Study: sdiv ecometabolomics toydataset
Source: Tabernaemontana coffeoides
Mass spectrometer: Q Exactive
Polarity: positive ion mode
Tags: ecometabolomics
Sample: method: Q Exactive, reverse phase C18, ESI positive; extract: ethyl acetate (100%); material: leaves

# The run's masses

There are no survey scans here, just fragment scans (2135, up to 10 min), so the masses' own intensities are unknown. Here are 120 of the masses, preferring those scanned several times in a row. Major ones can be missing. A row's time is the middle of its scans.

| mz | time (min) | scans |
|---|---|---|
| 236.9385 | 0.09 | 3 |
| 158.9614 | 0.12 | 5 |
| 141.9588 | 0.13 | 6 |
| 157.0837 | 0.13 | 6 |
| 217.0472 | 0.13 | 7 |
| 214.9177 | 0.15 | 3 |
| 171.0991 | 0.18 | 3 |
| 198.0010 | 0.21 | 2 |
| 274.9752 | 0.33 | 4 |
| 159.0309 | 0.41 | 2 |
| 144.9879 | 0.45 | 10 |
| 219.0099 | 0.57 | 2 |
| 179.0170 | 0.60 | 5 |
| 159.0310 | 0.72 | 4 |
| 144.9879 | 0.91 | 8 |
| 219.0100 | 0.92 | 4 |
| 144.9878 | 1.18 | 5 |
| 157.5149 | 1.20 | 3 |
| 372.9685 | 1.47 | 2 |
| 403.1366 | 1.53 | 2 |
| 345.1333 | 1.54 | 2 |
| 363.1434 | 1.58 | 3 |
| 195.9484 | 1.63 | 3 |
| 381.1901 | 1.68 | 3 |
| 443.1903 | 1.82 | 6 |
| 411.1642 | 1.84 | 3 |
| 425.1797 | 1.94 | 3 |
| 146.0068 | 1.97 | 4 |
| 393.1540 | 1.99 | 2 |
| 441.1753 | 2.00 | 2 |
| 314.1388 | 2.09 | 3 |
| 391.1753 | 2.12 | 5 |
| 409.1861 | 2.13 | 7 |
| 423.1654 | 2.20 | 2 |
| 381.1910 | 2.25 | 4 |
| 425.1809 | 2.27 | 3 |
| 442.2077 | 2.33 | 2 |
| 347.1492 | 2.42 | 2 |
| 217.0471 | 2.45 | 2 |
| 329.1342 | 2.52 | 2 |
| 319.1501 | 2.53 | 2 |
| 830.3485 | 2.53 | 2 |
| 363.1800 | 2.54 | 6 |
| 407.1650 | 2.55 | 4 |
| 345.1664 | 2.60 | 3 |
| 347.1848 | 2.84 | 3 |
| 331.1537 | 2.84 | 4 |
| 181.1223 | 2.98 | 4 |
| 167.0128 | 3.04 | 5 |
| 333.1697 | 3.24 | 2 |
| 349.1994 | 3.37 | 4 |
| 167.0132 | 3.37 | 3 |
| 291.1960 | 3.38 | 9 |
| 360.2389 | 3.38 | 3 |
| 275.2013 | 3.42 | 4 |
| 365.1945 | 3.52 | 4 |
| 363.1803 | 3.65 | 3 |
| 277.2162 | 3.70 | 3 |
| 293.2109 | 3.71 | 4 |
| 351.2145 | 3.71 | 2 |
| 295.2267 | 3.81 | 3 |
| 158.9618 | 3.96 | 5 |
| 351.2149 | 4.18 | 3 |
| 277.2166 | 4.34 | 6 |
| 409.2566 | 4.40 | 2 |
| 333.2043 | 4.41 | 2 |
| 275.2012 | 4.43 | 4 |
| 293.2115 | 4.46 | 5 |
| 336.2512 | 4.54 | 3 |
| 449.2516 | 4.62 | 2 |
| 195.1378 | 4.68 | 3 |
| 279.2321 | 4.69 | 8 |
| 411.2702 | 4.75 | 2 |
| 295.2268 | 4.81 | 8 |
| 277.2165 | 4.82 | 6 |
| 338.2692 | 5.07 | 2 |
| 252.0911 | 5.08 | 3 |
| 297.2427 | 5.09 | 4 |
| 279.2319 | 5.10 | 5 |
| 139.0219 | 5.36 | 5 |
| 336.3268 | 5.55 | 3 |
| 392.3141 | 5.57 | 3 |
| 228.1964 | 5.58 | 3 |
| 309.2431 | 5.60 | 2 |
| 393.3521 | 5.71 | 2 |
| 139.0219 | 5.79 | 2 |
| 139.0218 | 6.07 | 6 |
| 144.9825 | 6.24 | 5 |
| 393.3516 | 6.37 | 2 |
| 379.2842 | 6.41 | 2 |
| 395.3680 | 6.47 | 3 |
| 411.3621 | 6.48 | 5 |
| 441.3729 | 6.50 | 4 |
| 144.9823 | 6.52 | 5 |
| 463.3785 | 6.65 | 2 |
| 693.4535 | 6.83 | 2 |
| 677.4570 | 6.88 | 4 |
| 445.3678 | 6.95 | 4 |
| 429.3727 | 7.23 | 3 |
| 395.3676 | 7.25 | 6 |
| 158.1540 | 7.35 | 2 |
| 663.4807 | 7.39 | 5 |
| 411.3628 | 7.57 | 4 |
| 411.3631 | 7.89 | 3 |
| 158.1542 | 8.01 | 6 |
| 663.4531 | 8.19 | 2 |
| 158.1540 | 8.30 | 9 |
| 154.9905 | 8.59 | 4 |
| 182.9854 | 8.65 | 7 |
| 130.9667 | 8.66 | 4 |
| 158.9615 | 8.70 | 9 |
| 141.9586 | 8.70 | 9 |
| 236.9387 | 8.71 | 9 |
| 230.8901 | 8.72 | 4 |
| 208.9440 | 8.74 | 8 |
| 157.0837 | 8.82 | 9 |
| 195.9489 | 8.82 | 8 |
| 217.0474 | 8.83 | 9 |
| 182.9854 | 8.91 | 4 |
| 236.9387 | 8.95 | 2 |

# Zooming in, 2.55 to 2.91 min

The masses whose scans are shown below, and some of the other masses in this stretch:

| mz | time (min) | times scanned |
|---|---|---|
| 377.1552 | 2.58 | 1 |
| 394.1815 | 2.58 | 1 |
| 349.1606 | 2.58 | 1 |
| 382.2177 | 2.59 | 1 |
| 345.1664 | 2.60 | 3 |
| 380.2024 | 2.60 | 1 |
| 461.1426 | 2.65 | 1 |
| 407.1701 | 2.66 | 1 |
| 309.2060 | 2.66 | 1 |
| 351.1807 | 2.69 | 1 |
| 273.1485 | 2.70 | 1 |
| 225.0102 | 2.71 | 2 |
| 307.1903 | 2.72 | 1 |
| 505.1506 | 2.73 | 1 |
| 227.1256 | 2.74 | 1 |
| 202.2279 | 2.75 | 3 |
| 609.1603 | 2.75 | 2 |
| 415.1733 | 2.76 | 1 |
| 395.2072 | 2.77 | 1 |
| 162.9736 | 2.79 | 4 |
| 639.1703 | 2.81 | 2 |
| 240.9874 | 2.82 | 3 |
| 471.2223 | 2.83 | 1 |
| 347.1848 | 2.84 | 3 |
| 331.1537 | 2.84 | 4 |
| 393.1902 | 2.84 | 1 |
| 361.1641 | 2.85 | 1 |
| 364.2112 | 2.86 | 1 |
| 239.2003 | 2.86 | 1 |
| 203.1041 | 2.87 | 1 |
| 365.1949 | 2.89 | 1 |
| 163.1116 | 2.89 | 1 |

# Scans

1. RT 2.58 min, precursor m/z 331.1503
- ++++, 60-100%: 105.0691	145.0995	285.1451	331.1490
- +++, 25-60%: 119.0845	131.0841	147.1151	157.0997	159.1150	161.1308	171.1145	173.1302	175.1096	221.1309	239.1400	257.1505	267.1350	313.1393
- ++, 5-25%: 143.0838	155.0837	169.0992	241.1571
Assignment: Precursor loses H2O to 313.1393, CH2O2 to 285.1451, CH2O2 + H2O to 267.1350, C2H2O3 to 257.1505. Ranked ion formulas (unconfirmed): C17H24NaO5+, score 0.21. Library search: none.

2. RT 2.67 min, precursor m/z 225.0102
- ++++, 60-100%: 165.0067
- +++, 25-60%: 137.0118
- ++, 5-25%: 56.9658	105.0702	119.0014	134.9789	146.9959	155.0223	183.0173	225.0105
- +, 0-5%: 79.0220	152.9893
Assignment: Tentative composition C7H10KN2O2S+. Confidence 0.85.
Fragment ions:
119.0014 C4H4KN2+
137.0118 C4H6KN2O+
146.9959 C5H4KN2O+
155.0223 C4H8KN2O2+
165.0067 C5H6KN2O2+
225.0105 C7H10KN2O2S+ precursor

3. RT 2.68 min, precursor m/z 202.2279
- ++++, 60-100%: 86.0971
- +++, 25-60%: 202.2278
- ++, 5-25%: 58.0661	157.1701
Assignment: Composition C11H28N3+; not identified further. Confidence 1.00. Class: Organonitrogen compounds.
Fragment ions:
58.0661 C3H8N+
86.0971 C5H12N+
157.1701 C9H21N2+
202.2278 C11H28N3+ precursor
Chance of each structure for C11H27N3 [M+H]+:
2,6,10-Trimethyl-2,6,10-triazaundecane, CN(C)CCCN(C)CCCN(C)C, p=0.51
other, p=0.49

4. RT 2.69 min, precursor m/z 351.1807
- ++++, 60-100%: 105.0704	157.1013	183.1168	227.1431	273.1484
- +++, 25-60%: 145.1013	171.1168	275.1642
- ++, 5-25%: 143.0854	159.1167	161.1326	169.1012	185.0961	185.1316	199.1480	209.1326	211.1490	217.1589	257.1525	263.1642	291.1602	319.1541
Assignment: Likely formula C19H26O6 ([M+H]+, ion C19H27O6+). Confidence 0.82.
Fragment ions:
105.0704 C8H9+
143.0854 C11H11+
145.1013 C11H13+
157.1013 C12H13+
159.1167 C12H15+
161.1326 C12H17+
169.1012 C13H13+
171.1168 C13H15+
183.1168 C14H15+
185.0961 C13H13O+
185.1316 C14H17+
199.1480 C15H19+
209.1326 C16H17+
211.1490 C16H19+
217.1589 C15H21O+
227.1431 C16H19O+
257.1525 C17H21O2+
263.1642 C16H23O3+
273.1484 C17H21O3+
275.1642 C17H23O3+
291.1602 C17H23O4+
319.1541 C18H23O5+

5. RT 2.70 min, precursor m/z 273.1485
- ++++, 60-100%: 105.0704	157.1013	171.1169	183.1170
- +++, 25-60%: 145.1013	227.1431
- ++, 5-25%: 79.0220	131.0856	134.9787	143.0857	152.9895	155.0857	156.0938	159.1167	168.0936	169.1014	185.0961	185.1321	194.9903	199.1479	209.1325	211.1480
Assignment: Composition C17H21O3+; not identified further. Confidence 0.99.
Fragment ions:
105.0704 C8H9+
131.0856 C10H11+
143.0857 C11H11+
145.1013 C11H13+
155.0857 C12H11+
157.1013 C12H13+
159.1167 C12H15+
169.1014 C13H13+
171.1169 C13H15+
183.1170 C14H15+
185.0961 C13H13O+
185.1321 C14H17+
199.1479 C15H19+
209.1325 C16H17+
211.1480 C16H19+
227.1431 C16H19O+

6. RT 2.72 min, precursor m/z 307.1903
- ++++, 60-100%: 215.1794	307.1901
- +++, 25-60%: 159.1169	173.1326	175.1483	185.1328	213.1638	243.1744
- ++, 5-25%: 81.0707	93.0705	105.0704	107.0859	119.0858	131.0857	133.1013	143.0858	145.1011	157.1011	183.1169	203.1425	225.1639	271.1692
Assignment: Composition C18H27O4+; not identified further. Confidence 0.99.
Fragment ions:
81.0707 C6H9+
93.0705 C7H9+
105.0704 C8H9+
107.0859 C8H11+
119.0858 C9H11+
131.0857 C10H11+
133.1013 C10H13+
143.0858 C11H11+
145.1011 C11H13+
157.1011 C12H13+
159.1169 C12H15+
173.1326 C13H17+
175.1483 C13H19+
185.1328 C14H17+
203.1425 C14H19O+
213.1638 C16H21+
215.1794 C16H23+
225.1639 C17H21+
243.1744 C17H23O+
271.1692 C18H23O2+
307.1901 C18H27O4+ precursor

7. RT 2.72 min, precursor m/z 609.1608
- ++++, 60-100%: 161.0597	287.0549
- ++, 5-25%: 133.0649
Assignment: [M+H]+ of C31H28O13; a weak lead is COc1ccc(C=CC(=O)OCC2OC(Oc3c(-c4ccc(O)cc4)oc4cc(O)cc(O)c4c3=O)C(O)C(O)C2O)cc1 or something close to it. Confidence 0.52.
Fragment ions:
133.0649 C9H9O+
161.0597 C10H9O2+
287.0549 C15H11O6+
Chance of each structure for C31H28O13 [M+H]+:
COc1ccc(C=CC(=O)OCC2OC(Oc3c(-c4ccc(O)cc4)oc4cc(O)cc(O)c4c3=O)C(O)C(O)C2O)cc1, p=0.21
other, p=0.79

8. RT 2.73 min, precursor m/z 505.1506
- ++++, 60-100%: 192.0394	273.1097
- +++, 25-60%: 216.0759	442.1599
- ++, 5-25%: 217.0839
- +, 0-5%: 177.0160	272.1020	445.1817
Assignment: Ranked ion formulas (unconfirmed): C23H30NaO9S+, score 0.09. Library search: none.

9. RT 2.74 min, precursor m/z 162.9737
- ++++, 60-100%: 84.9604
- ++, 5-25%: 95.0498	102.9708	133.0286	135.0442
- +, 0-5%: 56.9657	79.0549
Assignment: Likely calcium adduct ion: CaC3H7O3S+. Confidence 0.60.

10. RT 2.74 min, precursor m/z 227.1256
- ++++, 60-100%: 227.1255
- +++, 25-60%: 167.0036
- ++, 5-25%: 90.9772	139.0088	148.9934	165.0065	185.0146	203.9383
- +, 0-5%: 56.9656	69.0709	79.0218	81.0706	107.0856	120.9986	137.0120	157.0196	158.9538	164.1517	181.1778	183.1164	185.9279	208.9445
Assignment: Tentative composition C10H20NaO4+. This spectrum alone may not be enough to confirm it.

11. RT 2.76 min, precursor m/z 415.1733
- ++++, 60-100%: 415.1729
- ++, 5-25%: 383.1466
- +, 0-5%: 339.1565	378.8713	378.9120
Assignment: Tentative composition C21H28NaO7+. Confidence 0.72.
Fragment ions:
383.1466 C20H24NaO6+
415.1729 C21H28NaO7+ precursor

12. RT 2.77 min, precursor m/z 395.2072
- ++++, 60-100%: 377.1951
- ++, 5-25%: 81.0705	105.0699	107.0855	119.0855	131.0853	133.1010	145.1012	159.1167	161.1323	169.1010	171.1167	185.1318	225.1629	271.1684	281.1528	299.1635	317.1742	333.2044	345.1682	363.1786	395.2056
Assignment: Likely formula C21H30O7 ([M+H]+, ion C21H31O7+). Confidence 0.71.
Fragment ions:
81.0705 C6H9+
105.0699 C8H9+
107.0855 C8H11+
119.0855 C9H11+
131.0853 C10H11+
133.1010 C10H13+
145.1012 C11H13+
159.1167 C12H15+
161.1323 C12H17+
169.1010 C13H13+
171.1167 C13H15+
185.1318 C14H17+
225.1629 C17H21+
271.1684 C18H23O2+
281.1528 C19H21O2+
299.1635 C19H23O3+
317.1742 C19H25O4+
333.2044 C20H29O4+
345.1682 C20H25O5+
363.1786 C20H27O6+
377.1951 C21H29O6+
395.2056 C21H31O7+ precursor

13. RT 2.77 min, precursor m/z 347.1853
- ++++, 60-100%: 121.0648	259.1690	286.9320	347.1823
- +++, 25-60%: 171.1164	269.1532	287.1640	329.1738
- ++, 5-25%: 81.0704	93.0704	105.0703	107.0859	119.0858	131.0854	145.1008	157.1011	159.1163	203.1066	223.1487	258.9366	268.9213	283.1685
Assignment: Precursor loses H2O to 329.1738, C2H4O2 to 287.1640, CH2O2 + H2O to 283.1685. Low-mass fragments fit 119.0858 C9H11+, 107.0859 C8H11+, 105.0703 C8H9+, 93.0704 C7H9+, 81.0704 C6H9+. No confident formula. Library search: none.

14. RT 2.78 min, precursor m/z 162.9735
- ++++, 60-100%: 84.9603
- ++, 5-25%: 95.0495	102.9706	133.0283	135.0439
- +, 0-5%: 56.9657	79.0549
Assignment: Likely calcium adduct ion: CaC3H7O3S+. Confidence 0.60.

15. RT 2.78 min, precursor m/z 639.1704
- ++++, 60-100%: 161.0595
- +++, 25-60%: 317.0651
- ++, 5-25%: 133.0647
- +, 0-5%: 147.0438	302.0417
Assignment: Composition C32H31O14+; not identified further. Confidence 0.99. Class: Flavonoids.
Fragment ions:
133.0647 C9H9O+
161.0595 C10H9O2+
317.0651 C16H13O7+

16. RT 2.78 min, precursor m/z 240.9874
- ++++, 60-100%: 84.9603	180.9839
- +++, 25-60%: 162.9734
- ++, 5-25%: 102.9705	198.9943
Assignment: Reads as inorganic or metal-containing ion. Confidence 0.80.

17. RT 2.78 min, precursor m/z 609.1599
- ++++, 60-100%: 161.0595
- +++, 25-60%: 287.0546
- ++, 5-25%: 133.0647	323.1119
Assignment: [M+H]+ of C31H28O13; a weak lead is COc1ccc(C=CC(=O)OCC2OC(Oc3c(-c4ccc(O)cc4)oc4cc(O)cc(O)c4c3=O)C(O)C(O)C2O)cc1 or something close to it. Confidence 0.52.
Fragment ions:
133.0647 C9H9O+
161.0595 C10H9O2+
287.0546 C15H11O6+
323.1119 C16H19O7+
Chance of each structure for C31H28O13 [M+H]+:
COc1ccc(C=CC(=O)OCC2OC(Oc3c(-c4ccc(O)cc4)oc4cc(O)cc(O)c4c3=O)C(O)C(O)C2O)cc1, p=0.21
other, p=0.79

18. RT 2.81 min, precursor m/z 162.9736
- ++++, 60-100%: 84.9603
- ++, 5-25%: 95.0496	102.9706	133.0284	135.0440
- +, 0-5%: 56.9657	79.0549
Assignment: Likely calcium adduct ion: CaC3H7O3S+. Confidence 0.60.

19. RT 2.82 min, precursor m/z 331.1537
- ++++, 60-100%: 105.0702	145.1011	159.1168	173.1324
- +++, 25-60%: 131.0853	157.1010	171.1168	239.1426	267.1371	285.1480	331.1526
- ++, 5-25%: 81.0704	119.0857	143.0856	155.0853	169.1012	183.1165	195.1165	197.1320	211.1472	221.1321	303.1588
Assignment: Composition C19H23O5+; not identified further. Confidence 0.99.
Fragment ions:
81.0704 C6H9+
105.0702 C8H9+
119.0857 C9H11+
131.0853 C10H11+
143.0856 C11H11+
145.1011 C11H13+
155.0853 C12H11+
157.1010 C12H13+
159.1168 C12H15+
169.1012 C13H13+
171.1168 C13H15+
173.1324 C13H17+
183.1165 C14H15+
195.1165 C15H15+
197.1320 C15H17+
211.1472 C16H19+
221.1321 C17H17+
239.1426 C17H19O+
267.1371 C18H19O2+
285.1480 C18H21O3+
303.1588 C18H23O4+
331.1526 C19H23O5+ precursor

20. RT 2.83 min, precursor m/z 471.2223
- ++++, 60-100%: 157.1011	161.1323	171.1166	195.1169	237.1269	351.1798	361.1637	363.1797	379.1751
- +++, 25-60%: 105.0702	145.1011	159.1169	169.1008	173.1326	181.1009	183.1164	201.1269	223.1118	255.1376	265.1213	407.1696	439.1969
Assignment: Tentative composition C23H35O10+. Confidence 0.83.
Fragment ions:
105.0702 C8H9+
145.1011 C11H13+
157.1011 C12H13+
159.1169 C12H15+
161.1323 C12H17+
169.1008 C13H13+
171.1166 C13H15+
173.1326 C13H17+
181.1009 C14H13+
183.1164 C14H15+
195.1169 C15H15+
201.1269 C14H17O+
223.1118 C16H15O+
237.1269 C17H17O+
255.1376 C17H19O2+
351.1798 C19H27O6+
361.1637 C20H25O6+
363.1797 C20H27O6+
379.1751 C20H27O7+
407.1696 C21H27O8+
439.1969 C22H31O9+

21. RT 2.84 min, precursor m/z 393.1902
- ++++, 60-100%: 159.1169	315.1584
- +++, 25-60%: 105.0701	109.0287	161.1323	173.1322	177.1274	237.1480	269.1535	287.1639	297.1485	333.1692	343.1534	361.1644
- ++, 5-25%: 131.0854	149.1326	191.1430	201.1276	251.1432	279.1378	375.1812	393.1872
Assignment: Likely formula C21H28O7 ([M+H]+, ion C21H29O7+). Confidence 0.80.
Fragment ions:
105.0701 C8H9+
109.0287 C6H5O2+
131.0854 C10H11+
149.1326 C11H17+
159.1169 C12H15+
161.1323 C12H17+
173.1322 C13H17+
177.1274 C12H17O+
191.1430 C13H19O+
201.1276 C14H17O+
237.1480 C14H21O3+
251.1432 C18H19O+
269.1535 C18H21O2+
279.1378 C19H19O2+
287.1639 C18H23O3+
297.1485 C19H21O3+
315.1584 C19H23O4+
333.1692 C19H25O5+
343.1534 C20H23O5+
361.1644 C20H25O6+
375.1812 C21H27O6+

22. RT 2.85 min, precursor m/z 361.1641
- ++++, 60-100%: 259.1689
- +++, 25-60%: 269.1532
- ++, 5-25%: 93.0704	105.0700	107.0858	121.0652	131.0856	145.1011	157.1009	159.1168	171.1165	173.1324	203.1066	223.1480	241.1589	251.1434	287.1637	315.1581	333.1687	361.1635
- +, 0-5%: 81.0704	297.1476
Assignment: Composition C20H25O6+; not identified further. Confidence 0.98.
Fragment ions:
81.0704 C6H9+
93.0704 C7H9+
105.0700 C8H9+
107.0858 C8H11+
121.0652 C8H9O+
131.0856 C10H11+
145.1011 C11H13+
157.1009 C12H13+
159.1168 C12H15+
171.1165 C13H15+
173.1324 C13H17+
203.1066 C13H15O2+
223.1480 C17H19+
241.1589 C17H21O+
251.1434 C18H19O+
259.1689 C17H23O2+
269.1532 C18H21O2+
287.1637 C18H23O3+
297.1476 C19H21O3+
315.1581 C19H23O4+
333.1687 C19H25O5+
361.1635 C20H25O6+ precursor

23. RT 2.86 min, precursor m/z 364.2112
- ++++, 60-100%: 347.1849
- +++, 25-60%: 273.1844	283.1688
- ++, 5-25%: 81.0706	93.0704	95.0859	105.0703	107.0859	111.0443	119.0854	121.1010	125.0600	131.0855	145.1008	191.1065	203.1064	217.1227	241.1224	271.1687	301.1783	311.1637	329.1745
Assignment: Likely formula C20H26O5 ([M+NH4]+, ion C20H30NO5+). Confidence 0.93.
Fragment ions:
81.0706 C6H9+
93.0704 C7H9+
95.0859 C7H11+
105.0703 C8H9+
107.0859 C8H11+
111.0443 C6H7O2+
119.0854 C9H11+
121.1010 C9H13+
125.0600 C7H9O2+
131.0855 C10H11+
145.1008 C11H13+
191.1065 C12H15O2+
203.1064 C13H15O2+
217.1227 C14H17O2+
271.1687 C18H23O2+
273.1844 C18H25O2+
283.1688 C19H23O2+
301.1783 C19H25O3+
311.1637 C20H23O3+
329.1745 C20H25O4+
347.1849 C20H27O5+

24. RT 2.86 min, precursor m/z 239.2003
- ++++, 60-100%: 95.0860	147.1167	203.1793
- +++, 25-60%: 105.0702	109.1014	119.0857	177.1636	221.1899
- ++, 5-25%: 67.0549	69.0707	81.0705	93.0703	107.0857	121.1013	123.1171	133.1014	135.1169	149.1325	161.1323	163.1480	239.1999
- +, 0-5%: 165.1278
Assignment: Likely formula C15H26O2 ([M+H]+, ion C15H27O2+). Confidence 0.96. Class: Prenol lipids.
Fragment ions:
67.0549 C5H7+
69.0707 C5H9+
81.0705 C6H9+
93.0703 C7H9+
95.0860 C7H11+
105.0702 C8H9+
107.0857 C8H11+
109.1014 C8H13+
119.0857 C9H11+
121.1013 C9H13+
123.1171 C9H15+
135.1169 C10H15+
149.1325 C11H17+
161.1323 C12H17+
163.1480 C12H19+
165.1278 C11H17O+
177.1636 C13H21+
203.1793 C15H23+
221.1899 C15H25O+
239.1999 C15H27O2+ precursor

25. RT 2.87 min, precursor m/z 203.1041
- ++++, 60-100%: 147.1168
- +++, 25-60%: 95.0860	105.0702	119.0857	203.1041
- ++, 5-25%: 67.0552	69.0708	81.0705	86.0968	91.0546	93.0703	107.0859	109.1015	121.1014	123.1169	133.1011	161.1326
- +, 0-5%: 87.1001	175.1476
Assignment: Tentative composition C11H16NaO2+. This spectrum alone may not be enough to confirm it. Confidence 0.65.
Fragment ions:
67.0552 C5H7+
69.0708 C5H9+
81.0705 C6H9+
91.0546 C7H7+
93.0703 C7H9+
95.0860 C7H11+
105.0702 C8H9+
107.0859 C8H11+
109.1015 C8H13+
119.0857 C9H11+
121.1014 C9H13+
123.1169 C9H15+
133.1011 C10H13+
203.1041 C11H16NaO2+ precursor

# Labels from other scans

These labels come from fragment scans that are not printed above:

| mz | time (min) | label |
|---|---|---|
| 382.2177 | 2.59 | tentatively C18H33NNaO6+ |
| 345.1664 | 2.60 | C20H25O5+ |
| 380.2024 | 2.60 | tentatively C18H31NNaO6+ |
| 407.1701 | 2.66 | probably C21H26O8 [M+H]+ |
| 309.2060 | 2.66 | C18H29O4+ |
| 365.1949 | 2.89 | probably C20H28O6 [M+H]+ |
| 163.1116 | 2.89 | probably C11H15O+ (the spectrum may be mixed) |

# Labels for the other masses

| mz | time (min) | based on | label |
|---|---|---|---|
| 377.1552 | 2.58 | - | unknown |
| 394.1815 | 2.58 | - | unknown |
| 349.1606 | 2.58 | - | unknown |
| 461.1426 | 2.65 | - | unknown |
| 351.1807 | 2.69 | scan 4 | probably C19H26O6 [M+H]+ |
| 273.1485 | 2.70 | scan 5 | C17H21O3+ |
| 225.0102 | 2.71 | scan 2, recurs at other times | tentatively C7H10KN2O2S+ (perhaps background, or a peak's tail) |
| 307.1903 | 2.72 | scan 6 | C18H27O4+ |
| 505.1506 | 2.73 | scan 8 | unknown |
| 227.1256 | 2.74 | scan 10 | tentatively C10H20NaO4+ |
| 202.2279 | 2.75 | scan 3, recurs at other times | C11H28N3+ (perhaps background, or a peak's tail) |
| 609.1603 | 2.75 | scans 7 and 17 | tentatively COc1ccc(C=CC(=O)OCC2OC(Oc3c(-c4ccc(O)cc4)oc4cc(O)cc(O)c4c3=O)C(O)C(O)C2O)cc1 or an isomer, C31H28O13 [M+H]+ |
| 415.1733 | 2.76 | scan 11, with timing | probably [M+Na]+ of the molecule that gives 393.1902 (C21H28O7) |
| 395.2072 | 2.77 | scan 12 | probably C21H30O7 [M+H]+ |
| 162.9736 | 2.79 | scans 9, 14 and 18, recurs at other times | probably a calcium adduct ion (perhaps background, or a peak's tail) |
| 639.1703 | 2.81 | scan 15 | C32H31O14+ |
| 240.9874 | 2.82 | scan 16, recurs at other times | probably an inorganic or metal-containing ion (perhaps background, or a peak's tail) |
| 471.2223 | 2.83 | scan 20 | tentatively C23H35O10+ |
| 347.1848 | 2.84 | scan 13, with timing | probably [M+H]+ of the molecule that gives 364.2112 (C20H26O5) |
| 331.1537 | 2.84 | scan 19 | C19H23O5+ |
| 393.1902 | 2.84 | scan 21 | probably C21H28O7 [M+H]+ |
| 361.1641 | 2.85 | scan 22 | C20H25O6+ |
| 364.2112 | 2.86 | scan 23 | probably C20H26O5 [M+NH4]+ |
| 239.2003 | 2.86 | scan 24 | probably C15H26O2 [M+H]+ |
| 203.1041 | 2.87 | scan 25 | tentatively C11H16NaO2+ |

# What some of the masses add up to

- At 2.84 min, 2 masses probably come from one molecule, C21H28O7: 393.1902 [M+H]+ and 415.1733 [M+Na]+.
- At 2.86 min, 2 masses probably come from one molecule, C20H26O5: 364.2112 [M+NH4]+ and 347.1848 [M+H]+.